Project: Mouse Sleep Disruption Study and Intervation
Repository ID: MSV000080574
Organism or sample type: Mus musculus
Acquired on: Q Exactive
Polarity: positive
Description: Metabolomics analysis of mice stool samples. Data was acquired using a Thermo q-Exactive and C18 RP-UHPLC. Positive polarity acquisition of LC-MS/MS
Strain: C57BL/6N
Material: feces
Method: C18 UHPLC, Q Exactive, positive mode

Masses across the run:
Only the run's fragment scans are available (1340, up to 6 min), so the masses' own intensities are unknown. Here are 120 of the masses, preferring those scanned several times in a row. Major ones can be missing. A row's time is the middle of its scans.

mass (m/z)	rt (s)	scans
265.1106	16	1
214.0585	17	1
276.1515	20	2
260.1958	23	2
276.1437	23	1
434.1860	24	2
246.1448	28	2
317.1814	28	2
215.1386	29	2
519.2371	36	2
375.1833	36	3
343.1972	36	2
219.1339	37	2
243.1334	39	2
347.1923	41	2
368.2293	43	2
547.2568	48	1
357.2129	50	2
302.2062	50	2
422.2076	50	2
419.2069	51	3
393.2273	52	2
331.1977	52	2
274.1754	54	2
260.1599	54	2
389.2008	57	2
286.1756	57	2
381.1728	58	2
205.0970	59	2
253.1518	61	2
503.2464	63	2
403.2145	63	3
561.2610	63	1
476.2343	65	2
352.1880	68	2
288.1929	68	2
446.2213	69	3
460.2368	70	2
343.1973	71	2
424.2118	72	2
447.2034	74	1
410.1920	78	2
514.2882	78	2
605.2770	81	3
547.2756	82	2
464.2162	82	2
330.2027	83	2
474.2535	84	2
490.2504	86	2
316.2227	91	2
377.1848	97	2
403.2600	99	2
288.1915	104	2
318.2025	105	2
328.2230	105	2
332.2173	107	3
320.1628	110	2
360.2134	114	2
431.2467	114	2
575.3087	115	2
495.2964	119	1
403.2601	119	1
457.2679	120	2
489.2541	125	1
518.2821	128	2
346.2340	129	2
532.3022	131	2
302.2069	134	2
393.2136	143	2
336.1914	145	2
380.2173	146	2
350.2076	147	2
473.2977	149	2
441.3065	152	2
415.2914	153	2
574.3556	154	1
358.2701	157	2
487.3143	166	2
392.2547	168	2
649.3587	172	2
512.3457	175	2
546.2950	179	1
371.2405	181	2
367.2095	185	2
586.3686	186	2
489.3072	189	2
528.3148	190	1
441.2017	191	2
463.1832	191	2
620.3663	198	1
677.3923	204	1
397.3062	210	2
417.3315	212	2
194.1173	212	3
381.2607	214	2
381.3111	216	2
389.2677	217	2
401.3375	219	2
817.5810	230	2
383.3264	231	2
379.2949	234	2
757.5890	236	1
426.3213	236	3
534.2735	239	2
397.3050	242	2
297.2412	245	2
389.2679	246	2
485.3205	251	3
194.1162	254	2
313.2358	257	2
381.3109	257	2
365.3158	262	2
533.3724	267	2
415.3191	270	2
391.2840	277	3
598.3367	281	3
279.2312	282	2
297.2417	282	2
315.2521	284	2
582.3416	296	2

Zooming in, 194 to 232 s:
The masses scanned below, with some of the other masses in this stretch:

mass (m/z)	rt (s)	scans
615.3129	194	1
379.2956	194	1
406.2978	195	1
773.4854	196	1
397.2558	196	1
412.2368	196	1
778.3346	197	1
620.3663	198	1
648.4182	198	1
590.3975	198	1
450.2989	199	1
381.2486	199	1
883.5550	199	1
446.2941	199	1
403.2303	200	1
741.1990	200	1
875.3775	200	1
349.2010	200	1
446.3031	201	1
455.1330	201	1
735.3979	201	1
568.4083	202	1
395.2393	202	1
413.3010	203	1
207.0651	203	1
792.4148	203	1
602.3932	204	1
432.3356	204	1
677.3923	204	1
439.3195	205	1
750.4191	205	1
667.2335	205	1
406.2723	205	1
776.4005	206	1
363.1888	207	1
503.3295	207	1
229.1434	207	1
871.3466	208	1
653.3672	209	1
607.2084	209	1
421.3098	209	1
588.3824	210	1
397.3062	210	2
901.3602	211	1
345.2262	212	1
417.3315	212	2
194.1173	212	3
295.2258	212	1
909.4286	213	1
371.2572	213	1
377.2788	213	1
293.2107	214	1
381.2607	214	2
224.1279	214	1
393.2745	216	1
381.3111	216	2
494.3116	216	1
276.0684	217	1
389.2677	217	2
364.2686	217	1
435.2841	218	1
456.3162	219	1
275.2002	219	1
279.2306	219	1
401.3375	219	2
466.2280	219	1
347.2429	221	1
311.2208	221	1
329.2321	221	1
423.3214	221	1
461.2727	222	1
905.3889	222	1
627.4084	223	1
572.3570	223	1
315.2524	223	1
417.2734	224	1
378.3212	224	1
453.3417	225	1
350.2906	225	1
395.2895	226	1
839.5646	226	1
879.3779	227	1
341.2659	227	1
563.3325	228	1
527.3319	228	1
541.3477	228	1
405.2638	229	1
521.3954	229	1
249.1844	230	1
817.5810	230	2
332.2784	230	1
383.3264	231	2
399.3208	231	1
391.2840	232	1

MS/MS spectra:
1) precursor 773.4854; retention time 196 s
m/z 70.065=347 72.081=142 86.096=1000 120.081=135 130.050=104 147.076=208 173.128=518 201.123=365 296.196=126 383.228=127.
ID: By mass alone: 147.076 C5H11N2O3+, 130.050 C5H8NO3+, 86.096 C5H12N+, 72.081 C4H10N+, 70.065 C4H8N+.

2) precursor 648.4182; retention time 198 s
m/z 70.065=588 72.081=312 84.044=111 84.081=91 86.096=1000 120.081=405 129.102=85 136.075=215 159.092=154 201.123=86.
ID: By mass alone: 159.092 C10H11N2+, 86.096 C5H12N+, 84.081 C5H10N+, 84.044 C4H6NO+, 72.081 C4H10N+, 70.065 C4H8N+.

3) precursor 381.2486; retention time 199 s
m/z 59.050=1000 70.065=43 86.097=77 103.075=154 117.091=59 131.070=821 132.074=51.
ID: Ion C18H37O8+, likely [M+H]+ of C18H36O8; structure open. (p = 0.96). Class: Organooxygen compounds.
Peaks: 59.050: C3H7O+; 103.075: C5H11O2+; 117.091: C6H13O2+; 131.070: C6H11O3+
Chance of each structure for C18H36O8 [M+H]+: CC(O)COC(C)COC(C)COC(C)COC(C)COC(C)C(=O)O (in silico), p=0.18; CC(O)COC(C)COC(C)COC(C)C(=O)OC(C)COC(C)CO, p=0.05; CC(O)COC(C)COC(C)COC(C)COC(C)COCCC(=O)O, p=0.03; something else, p=0.74

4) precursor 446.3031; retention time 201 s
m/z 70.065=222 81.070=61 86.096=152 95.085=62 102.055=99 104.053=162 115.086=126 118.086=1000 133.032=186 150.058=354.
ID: By mass alone: 118.086 C5H12NO2+, 115.086 C5H11N2O+, 102.055 C4H8NO2+, 95.085 C7H11+, 86.096 C5H12N+, 81.070 C6H9+, 70.065 C4H8N+. Formula candidates: C22H44N3O4S+ 0.18.

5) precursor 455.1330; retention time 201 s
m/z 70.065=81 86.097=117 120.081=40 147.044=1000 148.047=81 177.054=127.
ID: Formula candidates: C16H27N2O11S+ 0.60. The first would be C16H26N2O11S as [M+H]+. Under C16H27N2O11S+: fragment formulas: 177.054 C10H9O3+, 147.044 C9H7O2+, 86.097 C5H12N+, 70.065 C4H8N+.

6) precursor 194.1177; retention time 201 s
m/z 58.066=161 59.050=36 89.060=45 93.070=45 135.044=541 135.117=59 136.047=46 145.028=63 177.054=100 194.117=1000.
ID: Composition C11H16NO2+; not identified further. (p = 1.00).
Peaks: 58.066: C3H8N+; 59.050: C3H7O+; 93.070: C7H9+; 135.044: C8H7O2+; 135.117: C10H15+; 194.117: C11H16NO2+ precursor
Chance of each structure for C11H16NO2 [M]+: (4-carboxyphenyl)methyl-trimethylazanium, C[N+](C)(C)Cc1ccc(C(=O)O)cc1, p=0.15; something else, p=0.85

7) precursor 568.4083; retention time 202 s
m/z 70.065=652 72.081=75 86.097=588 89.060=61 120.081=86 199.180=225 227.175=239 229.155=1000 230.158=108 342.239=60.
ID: Ion C29H54N5O6+, likely [M+H]+ of C29H53N5O6; structure open. (p = 0.97).
Peaks: 70.065: C4H8N+; 72.081: C4H10N+; 86.097: C5H12N+; 199.180: C11H23N2O+; 227.175: C12H23N2O2+; 229.155: C11H21N2O3+; 342.239: C17H32N3O4+

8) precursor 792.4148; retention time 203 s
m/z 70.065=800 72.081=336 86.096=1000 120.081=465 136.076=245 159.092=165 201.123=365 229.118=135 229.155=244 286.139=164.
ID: By mass alone: 159.092 C10H11N2+, 86.096 C5H12N+, 72.081 C4H10N+, 70.065 C4H8N+.

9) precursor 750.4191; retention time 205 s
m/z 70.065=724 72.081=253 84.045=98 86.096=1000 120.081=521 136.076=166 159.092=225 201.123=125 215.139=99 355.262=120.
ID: By mass alone: 159.092 C10H11N2+, 86.096 C5H12N+, 84.045 C4H6NO+, 72.081 C4H10N+, 70.065 C4H8N+.

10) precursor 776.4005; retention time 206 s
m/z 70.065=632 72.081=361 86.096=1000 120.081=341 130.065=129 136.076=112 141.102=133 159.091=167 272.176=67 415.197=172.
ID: By mass alone: 159.091 C10H11N2+, 141.102 C7H13N2O+, 130.065 C9H8N+, 86.096 C5H12N+, 72.081 C4H10N+, 70.065 C4H8N+.

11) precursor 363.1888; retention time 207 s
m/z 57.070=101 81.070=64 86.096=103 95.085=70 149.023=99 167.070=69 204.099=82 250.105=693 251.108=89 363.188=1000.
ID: Ion C17H28N2NaO5+, likely [M+Na]+ of C17H28N2O5; structure open. (p = 0.95). Class: Carboxylic acids and derivatives.
Peaks: 57.070: C4H9+; 81.070: C6H9+; 86.096: C5H12N+; 95.085: C7H11+; 149.023: C8H5O3+; 167.070: C9H11O3+; 204.099: C10H15NNaO2+; 250.105: C11H17NNaO4+; 363.188: C17H28N2NaO5+ precursor

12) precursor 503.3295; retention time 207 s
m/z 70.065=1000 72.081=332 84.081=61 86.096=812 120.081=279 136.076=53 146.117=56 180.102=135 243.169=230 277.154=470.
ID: Formula candidates: C29H47N2O3S+ 0.55. Under C29H47N2O3S+: assigned product ions: 277.154 C15H21N2O3+, 243.169 C12H23N2O3+, 180.102 C10H14NO2+, 146.117 C7H16NO2+, 86.096 C5H12N+, 84.081 C5H10N+, 72.081 C4H10N+, 70.065 C4H8N+.

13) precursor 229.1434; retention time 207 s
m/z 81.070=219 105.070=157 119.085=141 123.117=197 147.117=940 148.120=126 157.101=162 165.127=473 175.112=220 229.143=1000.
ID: Level 3: C12H20O4 | [M+H]+ | FA 12:2;O2 or isomer. Belongs to fatty acid.
Peaks: 81.070: C6H9+; 105.070: C8H9+; 119.085: C9H11+; 123.117: C9H15+; 147.117: C11H15+; 157.101: C12H13+; 165.127: C11H17O+; 175.112: C12H15O+; 229.143: C12H21O4+ precursor

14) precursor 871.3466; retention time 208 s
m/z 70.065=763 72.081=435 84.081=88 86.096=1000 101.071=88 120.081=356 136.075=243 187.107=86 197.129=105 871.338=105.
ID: By mass alone: 101.071 C4H9N2O+, 86.096 C5H12N+, 84.081 C5H10N+, 72.081 C4H10N+, 70.065 C4H8N+.

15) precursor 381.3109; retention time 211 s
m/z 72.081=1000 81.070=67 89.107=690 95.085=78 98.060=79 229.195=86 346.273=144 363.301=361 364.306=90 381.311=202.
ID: Ion C22H41N2O3+, likely [M+H]+ of C22H40N2O3; structure open. (p = 0.82).
Peaks: 72.081: C4H10N+; 81.070: C6H9+; 89.107: C4H13N2+; 95.085: C7H11+; 98.060: C5H8NO+; 346.273: C22H36NO2+; 363.301: C22H39N2O2+; 381.311: C22H41N2O3+ precursor
Chance of each structure for C22H40N2O3 [M+H]+: CCCCCC(O)C=CC1CCC(=O)C1CCCCC(=O)NCCCCN (in silico), p=0.11; something else, p=0.89

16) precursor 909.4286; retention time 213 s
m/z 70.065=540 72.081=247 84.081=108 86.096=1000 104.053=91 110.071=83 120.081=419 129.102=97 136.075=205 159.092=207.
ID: Best ion formula, uncertain: C50H61N4O12+. Another ion of the same compound would help confirm this. (p = 0.70).
Peaks: 70.065: C4H8N+; 72.081: C4H10N+; 84.081: C5H10N+; 86.096: C5H12N+; 110.071: C5H8N3+; 159.092: C10H11N2+

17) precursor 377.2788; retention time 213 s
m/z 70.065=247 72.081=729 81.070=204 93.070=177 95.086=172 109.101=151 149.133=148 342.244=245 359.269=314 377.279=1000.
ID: Composition C22H37N2O3+; not identified further. (p = 0.98).
Peaks: 70.065: C4H8N+; 72.081: C4H10N+; 81.070: C6H9+; 93.070: C7H9+; 95.086: C7H11+; 109.101: C8H13+; 149.133: C11H17+; 342.244: C22H32NO2+; 359.269: C22H35N2O2+; 377.279: C22H37N2O3+ precursor

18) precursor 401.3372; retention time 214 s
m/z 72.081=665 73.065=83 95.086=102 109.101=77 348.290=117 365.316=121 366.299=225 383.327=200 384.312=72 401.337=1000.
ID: Ion C22H45N2O4+, likely [M+H]+ of C22H44N2O4; structure open. (p = 0.97).
Peaks: 72.081: C4H10N+; 73.065: C4H9O+; 95.086: C7H11+; 109.101: C8H13+; 348.290: C22H38NO2+; 365.316: C22H41N2O2+; 366.299: C22H40NO3+; 383.327: C22H43N2O3+; 384.312: C22H42NO4+; 401.337: C22H45N2O4+ precursor

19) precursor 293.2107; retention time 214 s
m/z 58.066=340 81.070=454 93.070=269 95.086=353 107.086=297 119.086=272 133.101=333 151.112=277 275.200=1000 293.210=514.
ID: Composition C18H29O3+; not identified further. (p = 1.00). Class: Fatty Acyls.
Peaks: 81.070: C6H9+; 93.070: C7H9+; 95.086: C7H11+; 107.086: C8H11+; 119.086: C9H11+; 133.101: C10H13+; 151.112: C10H15O+; 275.200: C18H27O2+; 293.210: C18H29O3+ precursor

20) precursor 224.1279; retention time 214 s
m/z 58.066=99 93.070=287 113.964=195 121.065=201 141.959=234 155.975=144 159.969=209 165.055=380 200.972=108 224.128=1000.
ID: Composition C12H18NO3+; not identified further. (p = 1.00).
Peaks: 58.066: C3H8N+; 93.070: C7H9+; 121.065: C8H9O+; 165.055: C9H9O3+; 224.128: C12H18NO3+ precursor

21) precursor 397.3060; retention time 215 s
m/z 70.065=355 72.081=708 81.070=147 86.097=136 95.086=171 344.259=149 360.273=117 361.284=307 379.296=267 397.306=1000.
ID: Ion C22H41N2O4+, likely [M+H]+ of C22H40N2O4; structure open. (p = 0.80).
Peaks: 70.065: C4H8N+; 72.081: C4H10N+; 81.070: C6H9+; 86.097: C5H12N+; 95.086: C7H11+; 344.259: C22H34NO2+; 361.284: C22H37N2O2+; 379.296: C22H39N2O3+; 397.306: C22H41N2O4+ precursor

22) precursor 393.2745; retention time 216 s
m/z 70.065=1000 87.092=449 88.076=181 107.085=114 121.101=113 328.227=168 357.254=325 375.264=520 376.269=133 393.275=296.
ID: Ion C22H37N2O4+, likely [M+H]+ of C22H36N2O4; structure open. (p = 0.84).
Peaks: 70.065: C4H8N+; 87.092: C4H11N2+; 88.076: C4H10NO+; 107.085: C8H11+; 121.101: C9H13+; 328.227: C21H30NO2+; 357.254: C22H33N2O2+; 375.264: C22H35N2O3+; 393.275: C22H37N2O4+ precursor

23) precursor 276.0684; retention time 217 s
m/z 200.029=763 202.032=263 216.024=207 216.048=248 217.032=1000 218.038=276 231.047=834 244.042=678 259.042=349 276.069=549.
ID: Composition C14H14NO3S+; not identified further. (p = 0.90).
Peaks: 200.029: C12H8OS+•; 202.032: C11H8NOS+; 216.024: C12H8O2S+•; 216.048: C12H10NOS+; 217.032: C12H9O2S+; 231.047: C13H11O2S+; 244.042: C13H10NO2S+; 259.042: C14H11O3S+; 276.069: C14H14NO3S+ precursor

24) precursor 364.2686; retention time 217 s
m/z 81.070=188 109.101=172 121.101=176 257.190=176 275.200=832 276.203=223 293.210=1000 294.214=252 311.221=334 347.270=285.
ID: Ion C18H38NO6+, likely [M+NH4]+ of C18H34O6; structure open. (p = 0.95). Class: Fatty Acyls.
Peaks: 81.070: C6H9+; 109.101: C8H13+; 121.101: C9H13+; 275.200: C18H27O2+; 293.210: C18H29O3+; 311.221: C18H31O4+
Chance of each structure for C18H34O6 [M+NH4]+: Phloionic acid, O=C(O)CCCCCCCC(O)C(O)CCCCCCCC(=O)O, p=0.46; something else, p=0.54

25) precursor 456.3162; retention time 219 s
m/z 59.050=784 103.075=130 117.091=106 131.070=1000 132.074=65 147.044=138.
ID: Ion C21H46NO9+, likely [M+NH4]+ of C21H42O9; structure open. (p = 0.98). Class: Organooxygen compounds.
Peaks: 59.050: C3H7O+; 103.075: C5H11O2+; 117.091: C6H13O2+; 131.070: C6H11O3+; 147.044: C9H7O2+
Chance of each structure for C21H42O9 [M+NH4]+: CC(O)COC(C)COC(C)COC(C)COC(C)COC(C)COC(C)C(=O)O (in silico), p=0.15; CC(O)COC(C)COC(C)COC(C)COC(C)COC(C)COCCC(=O)O, p=0.05; something else, p=0.80

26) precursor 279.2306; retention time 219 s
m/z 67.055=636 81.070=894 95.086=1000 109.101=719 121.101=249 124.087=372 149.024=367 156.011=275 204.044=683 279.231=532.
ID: Formula only (level 4): ion C18H31O2+; adduct uncertain.
Peaks: 67.055: C5H7+; 81.070: C6H9+; 95.086: C7H11+; 109.101: C8H13+; 121.101: C9H13+; 279.231: C18H31O2+ precursor

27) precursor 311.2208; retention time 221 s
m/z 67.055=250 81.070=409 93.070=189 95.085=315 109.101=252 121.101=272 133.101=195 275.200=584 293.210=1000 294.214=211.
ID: Comes out with scan 24, and the two masses fit one molecule, C18H34O6, as [M+NH4]+ there and [M+H-2H2O]+ here. That would make the ion C18H31O4+.
Peaks: 67.055: C5H7+; 81.070: C6H9+; 93.070: C7H9+; 95.085: C7H11+; 109.101: C8H13+; 121.101: C9H13+; 133.101: C10H13+; 275.200: C18H27O2+; 293.210: C18H29O3+

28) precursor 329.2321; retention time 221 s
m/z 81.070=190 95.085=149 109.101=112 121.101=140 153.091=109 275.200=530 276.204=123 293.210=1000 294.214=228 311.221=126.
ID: Appears at about the same time as scan 24, and the two masses fit one molecule, C18H34O6, as [M+NH4]+ there and [M+H-H2O]+ here. So this ion is probably C18H33O5+.
Peaks: 81.070: C6H9+; 95.085: C7H11+; 109.101: C8H13+; 121.101: C9H13+; 153.091: C9H13O2+; 275.200: C18H27O2+; 293.210: C18H29O3+; 311.221: C18H31O4+

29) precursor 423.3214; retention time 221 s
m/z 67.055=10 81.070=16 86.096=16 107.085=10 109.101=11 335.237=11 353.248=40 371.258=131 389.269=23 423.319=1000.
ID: Best ion formula, uncertain: C24H43N2O4+. Another ion of the same compound would help confirm this.

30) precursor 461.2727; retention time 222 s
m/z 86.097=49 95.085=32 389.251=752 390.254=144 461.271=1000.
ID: Appears at about the same time as scan 25, and together they fit one molecule, C21H42O9, as [M+NH4]+ there and [M+Na]+ here. [M+Na]+ of C21H42O9; a weak lead is CCCCCCOCCOCCOCCOCCOCCOCCOCCC(=O)O or something close to it. (p = 0.51). Class: Carboxylic acids and derivatives.
Peaks: 95.085: C7H11+; 389.251: C18H38NaO7+; 461.271: C21H42NaO9+ precursor
Chance of each structure for C21H42O9 [M+Na]+: CCCCCCOCCOCCOCCOCCOCCOCCOCCC(=O)O, p=0.38; CC(O)COC(C)COC(C)COC(C)COC(C)COC(C)COCCC(=O)O, p=0.17; CC(O)COC(C)COC(C)COC(C)COC(C)COC(C)COC(C)C(=O)O (in silico), p=0.03; something else, p=0.42

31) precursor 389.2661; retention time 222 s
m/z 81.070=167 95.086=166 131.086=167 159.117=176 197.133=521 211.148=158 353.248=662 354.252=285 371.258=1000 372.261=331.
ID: Precursor ion composition C24H37O4+; no structure assigned.
Peaks: 81.070: C6H9+; 95.086: C7H11+; 131.086: C10H11+; 159.117: C12H15+; 197.133: C15H17+; 211.148: C16H19+; 353.248: C24H33O2+; 371.258: C24H35O3+

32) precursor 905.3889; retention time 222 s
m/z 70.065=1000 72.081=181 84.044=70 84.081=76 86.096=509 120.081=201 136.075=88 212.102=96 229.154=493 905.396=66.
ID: By mass alone: 86.096 C5H12N+, 84.081 C5H10N+, 84.044 C4H6NO+, 72.081 C4H10N+, 70.065 C4H8N+.

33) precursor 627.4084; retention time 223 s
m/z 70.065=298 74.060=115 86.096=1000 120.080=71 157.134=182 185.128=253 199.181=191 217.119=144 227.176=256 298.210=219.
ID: By mass alone: 157.134 C8H17N2O+, 86.096 C5H12N+, 74.060 C3H8NO+, 70.065 C4H8N+.

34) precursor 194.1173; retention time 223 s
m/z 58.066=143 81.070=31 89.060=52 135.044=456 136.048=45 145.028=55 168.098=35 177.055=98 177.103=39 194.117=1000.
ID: Composition C11H16NO2+; not identified further. (p = 1.00).
Peaks: 58.066: C3H8N+; 81.070: C6H9+; 135.044: C8H7O2+; 194.117: C11H16NO2+ precursor
Chance of each structure for C11H16NO2 [M]+: (4-carboxyphenyl)methyl-trimethylazanium, C[N+](C)(C)Cc1ccc(C(=O)O)cc1, p=0.15; something else, p=0.85

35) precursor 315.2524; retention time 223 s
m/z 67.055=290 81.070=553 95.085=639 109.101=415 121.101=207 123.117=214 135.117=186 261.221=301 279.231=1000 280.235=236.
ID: Ion C18H35O4+, likely [M+H]+ of C18H34O4; structure open. (p = 0.80).
Peaks: 67.055: C5H7+; 81.070: C6H9+; 95.085: C7H11+; 109.101: C8H13+; 121.101: C9H13+; 123.117: C9H15+; 135.117: C10H15+; 261.221: C18H29O+; 279.231: C18H31O2+
Chance of each structure for C18H34O4 [M+H]+: 18-hydroxy-(9,10)-epoxy-octadecanoate, O=C(O)CCCCCCCC1OC1CCCCCCCCO, p=0.10; something else, p=0.90

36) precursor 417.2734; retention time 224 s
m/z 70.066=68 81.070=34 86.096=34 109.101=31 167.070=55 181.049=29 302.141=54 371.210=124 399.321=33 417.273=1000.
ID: Best ion formula, uncertain: C22H38N2NaO4+. Another ion of the same compound would help confirm this. (p = 0.84).
Peaks: 70.066: C4H8N+; 81.070: C6H9+; 86.096: C5H12N+; 109.101: C8H13+; 167.070: C9H11O3+; 181.049: C9H9O4+; 417.273: C22H38N2NaO4+ precursor

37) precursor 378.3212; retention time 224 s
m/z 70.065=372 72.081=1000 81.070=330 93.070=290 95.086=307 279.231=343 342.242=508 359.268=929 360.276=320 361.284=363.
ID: Best ion formula, uncertain: C20H44NO5+. This scan alone may not settle the call. (p = 0.75).
Peaks: 81.070: C6H9+; 93.070: C7H9+; 95.086: C7H11+; 279.231: C18H31O2+

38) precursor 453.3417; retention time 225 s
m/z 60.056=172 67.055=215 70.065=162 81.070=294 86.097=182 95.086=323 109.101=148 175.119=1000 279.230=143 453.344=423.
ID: Formula candidates: C24H45N4O4+ 0.62. The first would be C24H44N4O4 as [M+H]+. Under C24H45N4O4+: peaks explained: 175.119 C6H15N4O2+, 109.101 C8H13+, 95.086 C7H11+, 86.097 C5H12N+, 81.070 C6H9+, 70.065 C4H8N+, 67.055 C5H7+.

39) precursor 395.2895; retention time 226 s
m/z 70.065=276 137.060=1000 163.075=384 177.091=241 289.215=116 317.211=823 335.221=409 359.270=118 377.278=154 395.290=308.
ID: Best ion formula, uncertain: C22H39N2O4+. (p = 0.50).
Peaks: 70.065: C4H8N+; 137.060: C8H9O2+; 163.075: C10H11O2+; 177.091: C11H13O2+; 289.215: C19H29O2+; 317.211: C20H29O3+; 335.221: C20H31O4+; 359.270: C22H35N2O2+; 377.278: C22H37N2O3+; 395.290: C22H39N2O4+ precursor

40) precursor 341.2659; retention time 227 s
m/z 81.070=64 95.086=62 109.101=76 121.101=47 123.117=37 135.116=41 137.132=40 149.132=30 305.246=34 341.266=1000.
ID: Composition C20H37O4+; not identified further. (p = 1.00).
Peaks: 81.070: C6H9+; 95.086: C7H11+; 109.101: C8H13+; 121.101: C9H13+; 123.117: C9H15+; 135.116: C10H15+; 137.132: C10H17+; 149.132: C11H17+; 305.246: C20H33O2+; 341.266: C20H37O4+ precursor

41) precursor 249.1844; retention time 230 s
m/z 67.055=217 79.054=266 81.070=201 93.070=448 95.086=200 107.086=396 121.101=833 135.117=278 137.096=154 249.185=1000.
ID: Composition C16H25O2+; not identified further. (p = 1.00).
Peaks: 67.055: C5H7+; 79.054: C6H7+; 81.070: C6H9+; 93.070: C7H9+; 95.086: C7H11+; 107.086: C8H11+; 121.101: C9H13+; 135.117: C10H15+; 137.096: C9H13O+; 249.185: C16H25O2+ precursor

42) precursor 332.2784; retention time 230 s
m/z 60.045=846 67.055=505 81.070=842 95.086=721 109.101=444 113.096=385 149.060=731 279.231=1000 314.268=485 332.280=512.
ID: Ion C18H38NO4+, likely [M+H]+ of C18H37NO4; structure open. (p = 0.92).
Peaks: 60.045: C2H6NO+; 67.055: C5H7+; 81.070: C6H9+; 95.086: C7H11+; 109.101: C8H13+; 113.096: C7H13O+; 279.231: C18H31O2+; 314.268: C18H36NO3+; 332.280: C18H38NO4+ precursor

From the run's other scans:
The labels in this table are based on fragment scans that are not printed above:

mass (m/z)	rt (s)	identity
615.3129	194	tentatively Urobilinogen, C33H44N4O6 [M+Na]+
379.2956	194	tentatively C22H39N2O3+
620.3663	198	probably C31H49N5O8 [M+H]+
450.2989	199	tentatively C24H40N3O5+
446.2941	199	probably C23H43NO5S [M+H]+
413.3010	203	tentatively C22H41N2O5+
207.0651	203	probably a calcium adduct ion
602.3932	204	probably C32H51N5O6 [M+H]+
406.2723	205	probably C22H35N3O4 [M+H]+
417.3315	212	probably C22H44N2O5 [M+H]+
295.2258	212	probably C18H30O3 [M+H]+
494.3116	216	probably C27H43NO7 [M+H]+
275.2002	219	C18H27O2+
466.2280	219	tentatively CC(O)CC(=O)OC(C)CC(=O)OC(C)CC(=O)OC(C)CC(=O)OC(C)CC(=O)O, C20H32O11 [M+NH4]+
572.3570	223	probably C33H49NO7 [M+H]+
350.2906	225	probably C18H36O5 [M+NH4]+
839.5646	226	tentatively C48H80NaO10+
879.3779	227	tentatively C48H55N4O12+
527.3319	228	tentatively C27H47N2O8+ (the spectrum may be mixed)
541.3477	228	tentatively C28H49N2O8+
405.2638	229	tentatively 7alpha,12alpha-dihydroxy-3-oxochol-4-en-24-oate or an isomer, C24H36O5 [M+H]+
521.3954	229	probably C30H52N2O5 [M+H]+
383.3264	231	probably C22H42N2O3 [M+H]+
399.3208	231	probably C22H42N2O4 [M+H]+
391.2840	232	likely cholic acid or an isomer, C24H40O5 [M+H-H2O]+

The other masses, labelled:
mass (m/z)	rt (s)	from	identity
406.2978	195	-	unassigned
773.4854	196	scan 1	unassigned
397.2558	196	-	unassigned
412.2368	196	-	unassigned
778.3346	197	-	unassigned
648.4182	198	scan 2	unassigned
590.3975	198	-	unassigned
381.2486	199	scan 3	probably C18H36O8 [M+H]+
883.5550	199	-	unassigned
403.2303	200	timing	probably [M+Na]+ of the molecule that gives 381.2486 (C18H36O8)
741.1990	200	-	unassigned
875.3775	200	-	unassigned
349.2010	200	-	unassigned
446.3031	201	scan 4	unassigned
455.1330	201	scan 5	unassigned
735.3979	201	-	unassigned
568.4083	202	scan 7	probably C29H53N5O6 [M+H]+
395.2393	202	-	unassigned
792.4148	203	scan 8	unassigned
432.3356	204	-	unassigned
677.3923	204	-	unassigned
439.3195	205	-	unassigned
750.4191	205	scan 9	unassigned
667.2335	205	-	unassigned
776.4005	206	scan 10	unassigned
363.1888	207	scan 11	probably C17H28N2O5 [M+Na]+
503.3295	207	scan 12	unassigned
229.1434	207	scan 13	tentatively FA 12:2;O2 or an isomer, C12H20O4 [M+H]+
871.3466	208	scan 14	unassigned
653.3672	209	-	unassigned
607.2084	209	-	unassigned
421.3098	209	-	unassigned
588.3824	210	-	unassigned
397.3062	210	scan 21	probably C22H40N2O4 [M+H]+
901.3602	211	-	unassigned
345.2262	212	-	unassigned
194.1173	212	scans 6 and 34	C11H16NO2+
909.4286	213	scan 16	tentatively C50H61N4O12+
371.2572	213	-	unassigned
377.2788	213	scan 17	C22H37N2O3+
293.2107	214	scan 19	C18H29O3+
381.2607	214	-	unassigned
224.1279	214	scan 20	C12H18NO3+
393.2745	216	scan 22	probably C22H36N2O4 [M+H]+
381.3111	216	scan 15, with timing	probably [M+H-2H2O]+ of the molecule that gives 417.3315 (C22H44N2O5)
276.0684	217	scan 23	C14H14NO3S+
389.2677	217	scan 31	C24H37O4+
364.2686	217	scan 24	probably C18H34O6 [M+NH4]+
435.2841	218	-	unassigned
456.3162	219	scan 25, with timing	probably [M+NH4]+ of the molecule that gives 461.2727 (tentatively CCCCCCOCCOCCOCCOCCOCCOCCOCCC(=O)O or an isomer), usually a lab contaminant
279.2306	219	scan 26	C18H31O2+
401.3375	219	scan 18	probably C22H44N2O4 [M+H]+
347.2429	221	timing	probably [M+H]+ of the molecule that gives 364.2686 (C18H34O6)
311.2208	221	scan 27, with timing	probably [M+H-2H2O]+ of the molecule that gives 364.2686 (C18H34O6)
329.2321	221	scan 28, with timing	probably [M+H-H2O]+ of the molecule that gives 364.2686 (C18H34O6)
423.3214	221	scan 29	tentatively C24H43N2O4+
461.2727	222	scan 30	tentatively CCCCCCOCCOCCOCCOCCOCCOCCOCCC(=O)O or an isomer, C21H42O9 [M+Na]+, usually a lab contaminant
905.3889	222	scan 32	unassigned
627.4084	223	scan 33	unassigned
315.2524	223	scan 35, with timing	probably [M+H-H2O]+ of the molecule that gives 350.2906 (C18H36O5)
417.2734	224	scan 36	tentatively C22H38N2NaO4+
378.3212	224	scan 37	tentatively C20H44NO5+
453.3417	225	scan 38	unassigned
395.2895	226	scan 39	tentatively C22H39N2O4+
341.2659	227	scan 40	C20H37O4+
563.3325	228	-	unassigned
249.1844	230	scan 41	C16H25O2+
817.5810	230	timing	probably [2M+H]+ of the molecule that gives 391.2840 (likely cholic acid or an isomer)
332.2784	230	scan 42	probably C18H37NO4 [M+H]+

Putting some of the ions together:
- At 199 s, 2 masses probably come from one molecule, C18H36O8: 381.2486 [M+H]+ and 403.2303 [M+Na]+.
- At 212 s, 2 masses probably come from one molecule, C22H44N2O5: 417.3315 [M+H]+ and 381.3111 [M+H-2H2O]+.
- At 217 s, 4 masses probably come from one molecule, C18H34O6: 364.2686 [M+NH4]+, 347.2429 [M+H]+, 329.2321 [M+H-H2O]+ and 311.2208 [M+H-2H2O]+.
- At 222 s, 2 masses probably come from one molecule, tentatively CCCCCCOCCOCCOCCOCCOCCOCCOCCC(=O)O or an isomer (C21H42O9), usually a lab contaminant: 461.2727 [M+Na]+ and 456.3162 [M+NH4]+.
- At 225 s, 2 masses probably come from one molecule, C18H36O5: 350.2906 [M+NH4]+ and 315.2524 [M+H-H2O]+.
- At 232 s, 2 masses probably come from one molecule, likely cholic acid or an isomer (C24H40O5): 391.2840 [M+H-H2O]+ and 817.5810 [2M+H]+.